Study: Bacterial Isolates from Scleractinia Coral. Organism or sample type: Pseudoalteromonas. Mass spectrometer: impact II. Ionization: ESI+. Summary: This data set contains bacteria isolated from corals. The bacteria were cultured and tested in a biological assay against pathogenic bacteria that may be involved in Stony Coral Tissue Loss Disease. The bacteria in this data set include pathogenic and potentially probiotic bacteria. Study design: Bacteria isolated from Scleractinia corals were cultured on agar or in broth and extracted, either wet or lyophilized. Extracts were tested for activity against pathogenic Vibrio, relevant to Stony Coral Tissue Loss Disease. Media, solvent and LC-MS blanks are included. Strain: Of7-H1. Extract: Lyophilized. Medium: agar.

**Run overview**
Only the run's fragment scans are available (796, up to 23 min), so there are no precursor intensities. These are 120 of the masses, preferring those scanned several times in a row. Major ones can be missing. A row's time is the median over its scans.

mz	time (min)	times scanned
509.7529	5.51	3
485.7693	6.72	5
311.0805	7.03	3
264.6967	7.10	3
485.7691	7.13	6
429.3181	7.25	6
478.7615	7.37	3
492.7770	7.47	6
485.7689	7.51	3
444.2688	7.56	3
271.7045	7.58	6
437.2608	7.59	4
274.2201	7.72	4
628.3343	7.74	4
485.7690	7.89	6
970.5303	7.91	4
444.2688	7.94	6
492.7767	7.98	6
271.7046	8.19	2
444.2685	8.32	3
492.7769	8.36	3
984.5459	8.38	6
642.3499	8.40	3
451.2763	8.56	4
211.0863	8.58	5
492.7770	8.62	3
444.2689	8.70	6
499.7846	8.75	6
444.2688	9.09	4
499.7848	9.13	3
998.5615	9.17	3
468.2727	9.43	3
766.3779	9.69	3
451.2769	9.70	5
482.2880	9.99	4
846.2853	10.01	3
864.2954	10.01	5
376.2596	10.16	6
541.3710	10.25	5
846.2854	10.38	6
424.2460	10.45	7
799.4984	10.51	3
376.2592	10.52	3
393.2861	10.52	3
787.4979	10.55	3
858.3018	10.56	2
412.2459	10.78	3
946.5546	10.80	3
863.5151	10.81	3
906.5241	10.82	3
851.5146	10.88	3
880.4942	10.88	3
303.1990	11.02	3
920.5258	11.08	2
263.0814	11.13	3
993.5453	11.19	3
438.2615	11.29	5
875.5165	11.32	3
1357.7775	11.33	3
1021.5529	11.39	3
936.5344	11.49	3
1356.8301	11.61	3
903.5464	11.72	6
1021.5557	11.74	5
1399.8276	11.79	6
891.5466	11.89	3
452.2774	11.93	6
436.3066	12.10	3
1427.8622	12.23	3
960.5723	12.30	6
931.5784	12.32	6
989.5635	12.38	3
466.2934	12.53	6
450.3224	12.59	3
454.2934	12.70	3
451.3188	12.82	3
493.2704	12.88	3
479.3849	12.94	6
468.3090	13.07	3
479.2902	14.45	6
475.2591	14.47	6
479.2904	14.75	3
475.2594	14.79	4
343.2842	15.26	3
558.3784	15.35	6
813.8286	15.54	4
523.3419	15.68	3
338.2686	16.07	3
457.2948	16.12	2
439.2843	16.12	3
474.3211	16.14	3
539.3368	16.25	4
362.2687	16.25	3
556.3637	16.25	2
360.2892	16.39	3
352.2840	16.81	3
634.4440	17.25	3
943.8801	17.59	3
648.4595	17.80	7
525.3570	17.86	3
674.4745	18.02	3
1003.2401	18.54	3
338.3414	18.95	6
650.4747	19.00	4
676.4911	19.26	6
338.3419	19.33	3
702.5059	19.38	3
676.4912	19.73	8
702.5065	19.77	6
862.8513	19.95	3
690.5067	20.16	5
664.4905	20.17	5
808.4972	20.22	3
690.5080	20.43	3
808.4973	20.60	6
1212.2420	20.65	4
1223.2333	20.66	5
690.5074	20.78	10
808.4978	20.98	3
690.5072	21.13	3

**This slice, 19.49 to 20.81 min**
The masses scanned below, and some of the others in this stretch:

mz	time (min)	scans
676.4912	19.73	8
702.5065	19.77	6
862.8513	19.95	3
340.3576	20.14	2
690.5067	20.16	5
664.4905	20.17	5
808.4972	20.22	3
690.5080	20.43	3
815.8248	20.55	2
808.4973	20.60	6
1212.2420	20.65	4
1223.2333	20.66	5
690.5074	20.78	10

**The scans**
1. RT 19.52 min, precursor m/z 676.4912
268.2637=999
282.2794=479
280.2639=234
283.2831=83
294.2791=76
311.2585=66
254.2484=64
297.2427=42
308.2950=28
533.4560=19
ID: Probably PE 31:1, C36H70NO8P, as [M+H]+.
Assigned peaks: 254.2484 C16H32NO+; 268.2637 C17H34NO+; 280.2639 C18H34NO+; 282.2794 C18H36NO+; 294.2791 C19H36NO+; 297.2427 C18H33O3+; 311.2585 C19H35O3+

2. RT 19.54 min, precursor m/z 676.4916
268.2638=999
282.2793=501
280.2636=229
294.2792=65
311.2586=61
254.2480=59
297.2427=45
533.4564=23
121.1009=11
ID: Probably PE 31:1, C36H70NO8P, as [M+H]+.
Assigned peaks: 254.2480 C16H32NO+; 268.2638 C17H34NO+; 280.2636 C18H34NO+; 282.2793 C18H36NO+; 294.2792 C19H36NO+; 297.2427 C18H33O3+; 311.2586 C19H35O3+

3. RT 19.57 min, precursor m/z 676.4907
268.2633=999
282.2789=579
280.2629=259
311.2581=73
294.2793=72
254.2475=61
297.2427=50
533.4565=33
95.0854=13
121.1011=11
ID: Probably PE 31:1, C36H70NO8P, as [M+H]+.
Assigned peaks: 254.2475 C16H32NO+; 268.2633 C17H34NO+; 280.2629 C18H34NO+; 282.2789 C18H36NO+; 294.2793 C19H36NO+; 297.2427 C18H33O3+; 311.2581 C19H35O3+

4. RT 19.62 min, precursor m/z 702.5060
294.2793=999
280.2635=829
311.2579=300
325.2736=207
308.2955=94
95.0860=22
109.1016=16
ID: [M+H]+ of C38H72NO8P; a weak lead is CCCCCCC=CCCCCCCCC(=O)OCC(O)COP(=O)(O)OCCNC(=O)CCCCCCCC=CCCCCCCC or something close to it.
Assigned peaks: 280.2635 C18H34NO+; 294.2793 C19H36NO+; 308.2955 C20H38NO+; 311.2579 C19H35O3+; 325.2736 C20H37O3+
Chance of each structure for C38H72NO8P [M+H]+: CCCCCCC=CCCCCCCCC(=O)OCC(O)COP(=O)(O)OCCNC(=O)CCCCCCCC=CCCCCCCC (0.36); CCCCCCC=CCCCCCCCC(=O)NCCOP(=O)(O)OCC(O)COC(=O)CCCCCCCC=CCCCCCCC (0.23); something else (0.41)

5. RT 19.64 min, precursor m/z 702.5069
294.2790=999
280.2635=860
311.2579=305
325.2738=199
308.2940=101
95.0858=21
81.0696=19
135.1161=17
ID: [M+H]+ of C38H72NO8P; a weak lead is CCCCCCC=CCCCCCCCC(=O)OCC(O)COP(=O)(O)OCCNC(=O)CCCCCCCC=CCCCCCCC or something close to it.
Assigned peaks: 280.2635 C18H34NO+; 294.2790 C19H36NO+; 308.2940 C20H38NO+; 311.2579 C19H35O3+; 325.2738 C20H37O3+
Chance of each structure for C38H72NO8P [M+H]+: CCCCCCC=CCCCCCCCC(=O)OCC(O)COP(=O)(O)OCCNC(=O)CCCCCCCC=CCCCCCCC (0.36); CCCCCCC=CCCCCCCCC(=O)NCCOP(=O)(O)OCC(O)COC(=O)CCCCCCCC=CCCCCCCC (0.23); something else (0.41)

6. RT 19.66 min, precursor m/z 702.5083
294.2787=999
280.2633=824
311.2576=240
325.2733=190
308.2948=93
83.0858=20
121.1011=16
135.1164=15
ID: [M+H]+ of C38H72NO8P; a weak lead is CCCCCCC=CCCCCCCCC(=O)OCC(O)COP(=O)(O)OCCNC(=O)CCCCCCCC=CCCCCCCC or something close to it.
Assigned peaks: 280.2633 C18H34NO+; 294.2787 C19H36NO+; 308.2948 C20H38NO+; 311.2576 C19H35O3+; 325.2733 C20H37O3+
Chance of each structure for C38H72NO8P [M+H]+: CCCCCCC=CCCCCCCCC(=O)OCC(O)COP(=O)(O)OCCNC(=O)CCCCCCCC=CCCCCCCC (0.36); CCCCCCC=CCCCCCCCC(=O)NCCOP(=O)(O)OCC(O)COC(=O)CCCCCCCC=CCCCCCCC (0.23); something else (0.41)

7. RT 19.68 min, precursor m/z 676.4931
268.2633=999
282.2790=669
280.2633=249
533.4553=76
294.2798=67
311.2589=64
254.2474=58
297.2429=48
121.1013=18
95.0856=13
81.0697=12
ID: Probably PE 31:1, C36H70NO8P, as [M+H]+.
Assigned peaks: 254.2474 C16H32NO+; 268.2633 C17H34NO+; 280.2633 C18H34NO+; 282.2790 C18H36NO+; 294.2798 C19H36NO+; 297.2429 C18H33O3+; 311.2589 C19H35O3+; 533.4553 C34H61O4+

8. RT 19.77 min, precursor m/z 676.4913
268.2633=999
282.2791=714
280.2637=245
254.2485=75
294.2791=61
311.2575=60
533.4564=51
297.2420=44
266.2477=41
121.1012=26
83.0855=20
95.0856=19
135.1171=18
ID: Probably PE 31:1, C36H70NO8P, as [M+H]+.
Assigned peaks: 254.2485 C16H32NO+; 266.2477 C17H32NO+; 268.2633 C17H34NO+; 280.2637 C18H34NO+; 282.2791 C18H36NO+; 294.2791 C19H36NO+; 297.2420 C18H33O3+; 311.2575 C19H35O3+; 533.4564 C34H61O4+

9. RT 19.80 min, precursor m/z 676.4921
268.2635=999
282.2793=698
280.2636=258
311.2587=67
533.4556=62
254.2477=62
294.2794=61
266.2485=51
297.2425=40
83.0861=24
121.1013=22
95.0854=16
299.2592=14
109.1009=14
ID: Probably PE 31:1, C36H70NO8P, as [M+H]+.
Assigned peaks: 254.2477 C16H32NO+; 266.2485 C17H32NO+; 268.2635 C17H34NO+; 280.2636 C18H34NO+; 282.2793 C18H36NO+; 294.2794 C19H36NO+; 311.2587 C19H35O3+; 533.4556 C34H61O4+

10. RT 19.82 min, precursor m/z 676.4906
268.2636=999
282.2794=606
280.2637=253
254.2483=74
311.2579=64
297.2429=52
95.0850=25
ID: Probably PE 31:1, C36H70NO8P, as [M+H]+.
Assigned peaks: 254.2483 C16H32NO+; 268.2636 C17H34NO+; 280.2637 C18H34NO+; 282.2794 C18H36NO+; 297.2429 C18H33O3+; 311.2579 C19H35O3+

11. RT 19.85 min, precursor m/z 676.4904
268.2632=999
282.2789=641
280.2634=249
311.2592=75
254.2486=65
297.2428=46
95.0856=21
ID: Probably PE 31:1, C36H70NO8P, as [M+H]+.
Assigned peaks: 254.2486 C16H32NO+; 268.2632 C17H34NO+; 280.2634 C18H34NO+; 282.2789 C18H36NO+; 297.2428 C18H33O3+; 311.2592 C19H35O3+

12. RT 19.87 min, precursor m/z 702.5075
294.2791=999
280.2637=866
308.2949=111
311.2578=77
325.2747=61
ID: [M+H]+ of C38H72NO8P; a weak lead is CCCCCCC=CCCCCCCCC(=O)OCC(O)COP(=O)(O)OCCNC(=O)CCCCCCCC=CCCCCCCC or something close to it.
Assigned peaks: 280.2637 C18H34NO+; 294.2791 C19H36NO+; 308.2949 C20H38NO+; 311.2578 C19H35O3+; 325.2747 C20H37O3+
Chance of each structure for C38H72NO8P [M+H]+: CCCCCCC=CCCCCCCCC(=O)OCC(O)COP(=O)(O)OCCNC(=O)CCCCCCCC=CCCCCCCC (0.36); CCCCCCC=CCCCCCCCC(=O)NCCOP(=O)(O)OCC(O)COC(=O)CCCCCCCC=CCCCCCCC (0.23); something else (0.41)

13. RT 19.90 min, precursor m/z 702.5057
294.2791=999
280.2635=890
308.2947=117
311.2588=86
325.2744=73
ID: [M+H]+ of C38H72NO8P; a weak lead is CCCCCCC=CCCCCCCCC(=O)OCC(O)COP(=O)(O)OCCNC(=O)CCCCCCCC=CCCCCCCC or something close to it.
Assigned peaks: 280.2635 C18H34NO+; 294.2791 C19H36NO+; 308.2947 C20H38NO+; 311.2588 C19H35O3+; 325.2744 C20H37O3+
Chance of each structure for C38H72NO8P [M+H]+: CCCCCCC=CCCCCCCCC(=O)OCC(O)COP(=O)(O)OCCNC(=O)CCCCCCCC=CCCCCCCC (0.36); CCCCCCC=CCCCCCCCC(=O)NCCOP(=O)(O)OCC(O)COC(=O)CCCCCCCC=CCCCCCCC (0.23); something else (0.41)

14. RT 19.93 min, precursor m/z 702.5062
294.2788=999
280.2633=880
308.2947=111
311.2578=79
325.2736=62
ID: [M+H]+ of C38H72NO8P; a weak lead is CCCCCCC=CCCCCCCCC(=O)OCC(O)COP(=O)(O)OCCNC(=O)CCCCCCCC=CCCCCCCC or something close to it.
Assigned peaks: 280.2633 C18H34NO+; 294.2788 C19H36NO+; 308.2947 C20H38NO+; 311.2578 C19H35O3+; 325.2736 C20H37O3+
Chance of each structure for C38H72NO8P [M+H]+: CCCCCCC=CCCCCCCCC(=O)OCC(O)COP(=O)(O)OCCNC(=O)CCCCCCCC=CCCCCCCC (0.36); CCCCCCC=CCCCCCCCC(=O)NCCOP(=O)(O)OCC(O)COC(=O)CCCCCCCC=CCCCCCCC (0.23); something else (0.41)

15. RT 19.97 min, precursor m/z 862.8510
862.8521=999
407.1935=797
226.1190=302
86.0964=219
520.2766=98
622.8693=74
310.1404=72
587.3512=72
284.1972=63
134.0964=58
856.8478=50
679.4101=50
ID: Fragments with one fitting formula: 134.0964 C9H12N+, 86.0964 C5H12N+.

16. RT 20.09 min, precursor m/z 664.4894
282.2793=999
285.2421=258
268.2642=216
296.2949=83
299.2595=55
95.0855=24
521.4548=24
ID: Composition C35H71NO8P+; not identified further. Class: Glycerophospholipids.
Assigned peaks: 268.2642 C17H34NO+; 282.2793 C18H36NO+; 285.2421 C17H33O3+; 296.2949 C19H38NO+; 299.2595 C18H35O3+

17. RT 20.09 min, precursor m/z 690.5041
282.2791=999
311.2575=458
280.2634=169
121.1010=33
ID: Likely LNAPE 16:1/N-16:0, CCCCCCC=CCCCCCCCC(=O)OCC(O)COP(=O)(O)OCCNC(=O)CCCCCCCCCCCCCCC or a close isomer (C37H72NO8P, [M+H]+).
Assigned peaks: 280.2634 C18H34NO+; 282.2791 C18H36NO+; 311.2575 C19H35O3+
Chance of each structure for C37H72NO8P [M+H]+: LNAPE 16:1/N-16:0, CCCCCCC=CCCCCCCCC(=O)OCC(O)COP(=O)(O)OCCNC(=O)CCCCCCCCCCCCCCC (0.17); something else (0.83)

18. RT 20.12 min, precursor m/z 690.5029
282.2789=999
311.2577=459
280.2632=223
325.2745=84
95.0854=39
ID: Likely LNAPE 16:1/N-16:0, CCCCCCC=CCCCCCCCC(=O)OCC(O)COP(=O)(O)OCCNC(=O)CCCCCCCCCCCCCCC or a close isomer (C37H72NO8P, [M+H]+).
Assigned peaks: 280.2632 C18H34NO+; 282.2789 C18H36NO+; 311.2577 C19H35O3+; 325.2745 C20H37O3+
Chance of each structure for C37H72NO8P [M+H]+: LNAPE 16:1/N-16:0, CCCCCCC=CCCCCCCCC(=O)OCC(O)COP(=O)(O)OCCNC(=O)CCCCCCCCCCCCCCC (0.17); something else (0.83)

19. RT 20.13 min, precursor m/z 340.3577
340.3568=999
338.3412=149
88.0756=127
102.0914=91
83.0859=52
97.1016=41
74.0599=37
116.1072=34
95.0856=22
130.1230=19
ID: Composition C22H46NO+; not identified further.
Assigned peaks: 74.0599 C3H8NO+; 83.0859 C6H11+; 88.0756 C4H10NO+; 95.0856 C7H11+; 97.1016 C7H13+; 102.0914 C5H12NO+; 116.1072 C6H14NO+; 130.1230 C7H16NO+; 340.3568 C22H46NO+ (precursor)

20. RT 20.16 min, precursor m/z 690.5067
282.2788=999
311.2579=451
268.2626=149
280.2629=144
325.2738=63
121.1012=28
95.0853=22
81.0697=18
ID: Likely formula C37H72NO8P ([M+H]+, ion C37H73NO8P+). Class: Glycerophospholipids.
Assigned peaks: 268.2626 C17H34NO+; 280.2629 C18H34NO+; 282.2788 C18H36NO+; 311.2579 C19H35O3+; 325.2738 C20H37O3+
Chance of each structure for C37H72NO8P [M+H]+: LNAPE 16:1/N-16:0, CCCCCCC=CCCCCCCCC(=O)OCC(O)COP(=O)(O)OCCNC(=O)CCCCCCCCCCCCCCC (0.15); CCCCCCCC=CCCCCCCCC(=O)NCCOP(=O)(O)OCC(O)COC(=O)CCCCCCCCCCCCCC (0.06); something else (0.79)

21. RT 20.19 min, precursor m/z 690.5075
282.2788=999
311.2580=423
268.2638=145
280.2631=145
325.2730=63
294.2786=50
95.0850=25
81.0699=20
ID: Likely formula C37H72NO8P ([M+H]+, ion C37H73NO8P+). Class: Glycerophospholipids.
Assigned peaks: 268.2638 C17H34NO+; 280.2631 C18H34NO+; 282.2788 C18H36NO+; 294.2786 C19H36NO+; 311.2580 C19H35O3+; 325.2730 C20H37O3+
Chance of each structure for C37H72NO8P [M+H]+: LNAPE 16:1/N-16:0, CCCCCCC=CCCCCCCCC(=O)OCC(O)COP(=O)(O)OCCNC(=O)CCCCCCCCCCCCCCC (0.15); CCCCCCCC=CCCCCCCCC(=O)NCCOP(=O)(O)OCC(O)COC(=O)CCCCCCCCCCCCCC (0.06); something else (0.79)

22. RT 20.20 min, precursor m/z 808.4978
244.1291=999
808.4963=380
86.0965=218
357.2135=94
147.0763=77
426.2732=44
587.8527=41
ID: Fragments with one fitting formula: 147.0763 C5H11N2O3+, 86.0965 C5H12N+.

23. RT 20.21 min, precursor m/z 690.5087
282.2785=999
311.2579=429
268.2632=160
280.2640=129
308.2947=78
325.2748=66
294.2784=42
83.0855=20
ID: Likely formula C37H72NO8P ([M+H]+, ion C37H73NO8P+).
Assigned peaks: 268.2632 C17H34NO+; 280.2640 C18H34NO+; 282.2785 C18H36NO+; 294.2784 C19H36NO+; 308.2947 C20H38NO+; 311.2579 C19H35O3+; 325.2748 C20H37O3+
Chance of each structure for C37H72NO8P [M+H]+: LNAPE 16:1/N-16:0, CCCCCCC=CCCCCCCCC(=O)OCC(O)COP(=O)(O)OCCNC(=O)CCCCCCCCCCCCCCC (0.15); CCCCCCCC=CCCCCCCCC(=O)NCCOP(=O)(O)OCC(O)COC(=O)CCCCCCCCCCCCCC (0.06); something else (0.79)

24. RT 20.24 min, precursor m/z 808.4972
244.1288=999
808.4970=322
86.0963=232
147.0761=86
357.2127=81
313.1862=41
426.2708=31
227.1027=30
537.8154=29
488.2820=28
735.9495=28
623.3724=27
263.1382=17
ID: Fragments with one fitting formula: 147.0761 C5H11N2O3+, 86.0963 C5H12N+.

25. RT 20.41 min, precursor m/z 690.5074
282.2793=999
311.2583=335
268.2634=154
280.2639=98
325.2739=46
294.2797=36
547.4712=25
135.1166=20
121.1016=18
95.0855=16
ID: Likely formula C37H72NO8P ([M+H]+, ion C37H73NO8P+).
Assigned peaks: 268.2634 C17H34NO+; 280.2639 C18H34NO+; 282.2793 C18H36NO+; 311.2583 C19H35O3+; 325.2739 C20H37O3+
Chance of each structure for C37H72NO8P [M+H]+: LNAPE 16:1/N-16:0, CCCCCCC=CCCCCCCCC(=O)OCC(O)COP(=O)(O)OCCNC(=O)CCCCCCCCCCCCCCC (0.15); CCCCCCCC=CCCCCCCCC(=O)NCCOP(=O)(O)OCC(O)COC(=O)CCCCCCCCCCCCCC (0.06); something else (0.79)

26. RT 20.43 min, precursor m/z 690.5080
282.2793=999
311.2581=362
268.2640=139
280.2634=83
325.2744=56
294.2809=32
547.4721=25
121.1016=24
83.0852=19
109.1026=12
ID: Likely formula C37H72NO8P ([M+H]+, ion C37H73NO8P+). Class: Glycerophospholipids.
Assigned peaks: 268.2640 C17H34NO+; 280.2634 C18H34NO+; 282.2793 C18H36NO+; 311.2581 C19H35O3+; 325.2744 C20H37O3+
Chance of each structure for C37H72NO8P [M+H]+: LNAPE 16:1/N-16:0, CCCCCCC=CCCCCCCCC(=O)OCC(O)COP(=O)(O)OCCNC(=O)CCCCCCCCCCCCCCC (0.15); CCCCCCCC=CCCCCCCCC(=O)NCCOP(=O)(O)OCC(O)COC(=O)CCCCCCCCCCCCCC (0.06); something else (0.79)

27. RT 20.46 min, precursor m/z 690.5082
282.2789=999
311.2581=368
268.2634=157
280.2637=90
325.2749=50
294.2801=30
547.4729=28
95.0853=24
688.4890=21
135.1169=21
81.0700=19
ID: Likely formula C37H72NO8P ([M+H]+, ion C37H73NO8P+). Class: Glycerophospholipids.
Assigned peaks: 268.2634 C17H34NO+; 280.2637 C18H34NO+; 282.2789 C18H36NO+; 311.2581 C19H35O3+; 325.2749 C20H37O3+
Chance of each structure for C37H72NO8P [M+H]+: LNAPE 16:1/N-16:0, CCCCCCC=CCCCCCCCC(=O)OCC(O)COP(=O)(O)OCCNC(=O)CCCCCCCCCCCCCCC (0.15); CCCCCCCC=CCCCCCCCC(=O)NCCOP(=O)(O)OCC(O)COC(=O)CCCCCCCCCCCCCC (0.06); something else (0.79)

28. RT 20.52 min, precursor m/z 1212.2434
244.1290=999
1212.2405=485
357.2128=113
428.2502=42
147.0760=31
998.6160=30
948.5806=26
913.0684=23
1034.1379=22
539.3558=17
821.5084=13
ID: Tentative composition C59H48Cl2N7O18+.

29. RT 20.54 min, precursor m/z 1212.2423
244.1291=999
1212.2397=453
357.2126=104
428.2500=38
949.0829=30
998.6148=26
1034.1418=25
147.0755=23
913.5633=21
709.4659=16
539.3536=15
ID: Tentative composition C59H48Cl2N7O18+.

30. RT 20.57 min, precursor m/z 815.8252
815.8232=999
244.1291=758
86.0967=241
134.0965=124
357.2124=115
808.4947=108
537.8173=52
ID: Fragments with one fitting formula: 134.0965 C9H12N+, 86.0967 C5H12N+.

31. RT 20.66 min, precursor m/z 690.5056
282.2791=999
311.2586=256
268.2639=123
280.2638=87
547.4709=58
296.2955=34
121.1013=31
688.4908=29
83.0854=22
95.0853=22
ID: Likely formula C37H72NO8P ([M+H]+, ion C37H73NO8P+).
Assigned peaks: 268.2639 C17H34NO+; 280.2638 C18H34NO+; 282.2791 C18H36NO+; 311.2586 C19H35O3+; 547.4709 C35H63O4+
Chance of each structure for C37H72NO8P [M+H]+: LNAPE 16:1/N-16:0, CCCCCCC=CCCCCCCCC(=O)OCC(O)COP(=O)(O)OCCNC(=O)CCCCCCCCCCCCCCC (0.15); CCCCCCCC=CCCCCCCCC(=O)NCCOP(=O)(O)OCC(O)COC(=O)CCCCCCCCCCCCCC (0.06); something else (0.79)

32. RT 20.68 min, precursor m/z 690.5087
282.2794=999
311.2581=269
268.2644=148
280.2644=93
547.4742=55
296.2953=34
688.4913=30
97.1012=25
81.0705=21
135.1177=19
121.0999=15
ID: Likely formula C37H72NO8P ([M+H]+, ion C37H73NO8P+). Class: Glycerophospholipids.
Assigned peaks: 268.2644 C17H34NO+; 280.2644 C18H34NO+; 282.2794 C18H36NO+; 311.2581 C19H35O3+; 547.4742 C35H63O4+
Chance of each structure for C37H72NO8P [M+H]+: LNAPE 16:1/N-16:0, CCCCCCC=CCCCCCCCC(=O)OCC(O)COP(=O)(O)OCCNC(=O)CCCCCCCCCCCCCCC (0.15); CCCCCCCC=CCCCCCCCC(=O)NCCOP(=O)(O)OCC(O)COC(=O)CCCCCCCCCCCCCC (0.06); something else (0.79)

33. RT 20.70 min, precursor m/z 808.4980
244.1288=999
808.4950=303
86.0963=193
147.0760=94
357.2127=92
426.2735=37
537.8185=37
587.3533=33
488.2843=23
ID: Fragments with one fitting formula: 147.0760 C5H11N2O3+, 86.0963 C5H12N+.

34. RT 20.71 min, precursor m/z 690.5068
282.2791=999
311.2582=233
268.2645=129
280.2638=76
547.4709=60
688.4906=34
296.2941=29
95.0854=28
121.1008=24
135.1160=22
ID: Likely formula C37H72NO8P ([M+H]+, ion C37H73NO8P+).
Assigned peaks: 268.2645 C17H34NO+; 280.2638 C18H34NO+; 282.2791 C18H36NO+; 311.2582 C19H35O3+; 547.4709 C35H63O4+
Chance of each structure for C37H72NO8P [M+H]+: LNAPE 16:1/N-16:0, CCCCCCC=CCCCCCCCC(=O)OCC(O)COP(=O)(O)OCCNC(=O)CCCCCCCCCCCCCCC (0.15); CCCCCCCC=CCCCCCCCC(=O)NCCOP(=O)(O)OCC(O)COC(=O)CCCCCCCCCCCCCC (0.06); something else (0.79)

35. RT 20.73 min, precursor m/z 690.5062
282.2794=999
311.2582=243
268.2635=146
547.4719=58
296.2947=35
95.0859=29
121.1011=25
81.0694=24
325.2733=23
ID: Likely formula C37H72NO8P ([M+H]+, ion C37H73NO8P+). Class: Glycerophospholipids.
Assigned peaks: 268.2635 C17H34NO+; 282.2794 C18H36NO+; 311.2582 C19H35O3+; 547.4719 C35H63O4+
Chance of each structure for C37H72NO8P [M+H]+: LNAPE 16:1/N-16:0, CCCCCCC=CCCCCCCCC(=O)OCC(O)COP(=O)(O)OCCNC(=O)CCCCCCCCCCCCCCC (0.15); CCCCCCCC=CCCCCCCCC(=O)NCCOP(=O)(O)OCC(O)COC(=O)CCCCCCCCCCCCCC (0.06); something else (0.79)

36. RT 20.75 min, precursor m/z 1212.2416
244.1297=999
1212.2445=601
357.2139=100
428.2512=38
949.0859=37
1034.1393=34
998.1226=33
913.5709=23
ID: Tentative composition C59H48Cl2N7O18+.

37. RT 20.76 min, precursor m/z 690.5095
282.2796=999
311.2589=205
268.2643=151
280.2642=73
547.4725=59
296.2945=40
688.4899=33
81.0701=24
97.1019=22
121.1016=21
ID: Likely formula C37H72NO8P ([M+H]+, ion C37H73NO8P+). Class: Glycerophospholipids.
Assigned peaks: 268.2643 C17H34NO+; 280.2642 C18H34NO+; 282.2796 C18H36NO+; 296.2945 C19H38NO+; 311.2589 C19H35O3+; 547.4725 C35H63O4+
Chance of each structure for C37H72NO8P [M+H]+: LNAPE 16:1/N-16:0, CCCCCCC=CCCCCCCCC(=O)OCC(O)COP(=O)(O)OCCNC(=O)CCCCCCCCCCCCCCC (0.15); CCCCCCCC=CCCCCCCCC(=O)NCCOP(=O)(O)OCC(O)COC(=O)CCCCCCCCCCCCCC (0.06); something else (0.79)

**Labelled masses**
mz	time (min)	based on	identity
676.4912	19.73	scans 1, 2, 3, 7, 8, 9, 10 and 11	likely PE 31:1, C36H70NO8P [M+H]+
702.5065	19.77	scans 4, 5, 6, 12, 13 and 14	tentatively CCCCCCC=CCCCCCCCC(=O)OCC(O)COP(=O)(O)OCCNC(=O)CCCCCCCC=CCCCCCCC or an isomer, C38H72NO8P [M+H]+
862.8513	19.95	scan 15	unassigned
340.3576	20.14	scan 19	C22H46NO+
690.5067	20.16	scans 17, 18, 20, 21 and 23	likely LNAPE 16:1/N-16:0 or an isomer, C37H72NO8P [M+H]+
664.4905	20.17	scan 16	C35H71NO8P+
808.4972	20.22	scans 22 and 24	unassigned
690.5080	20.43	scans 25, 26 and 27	probably C37H72NO8P [M+H]+
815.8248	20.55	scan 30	unassigned
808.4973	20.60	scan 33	unassigned
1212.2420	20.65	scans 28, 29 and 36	tentatively C59H48Cl2N7O18+
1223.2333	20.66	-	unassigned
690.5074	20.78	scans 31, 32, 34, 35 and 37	probably C37H72NO8P [M+H]+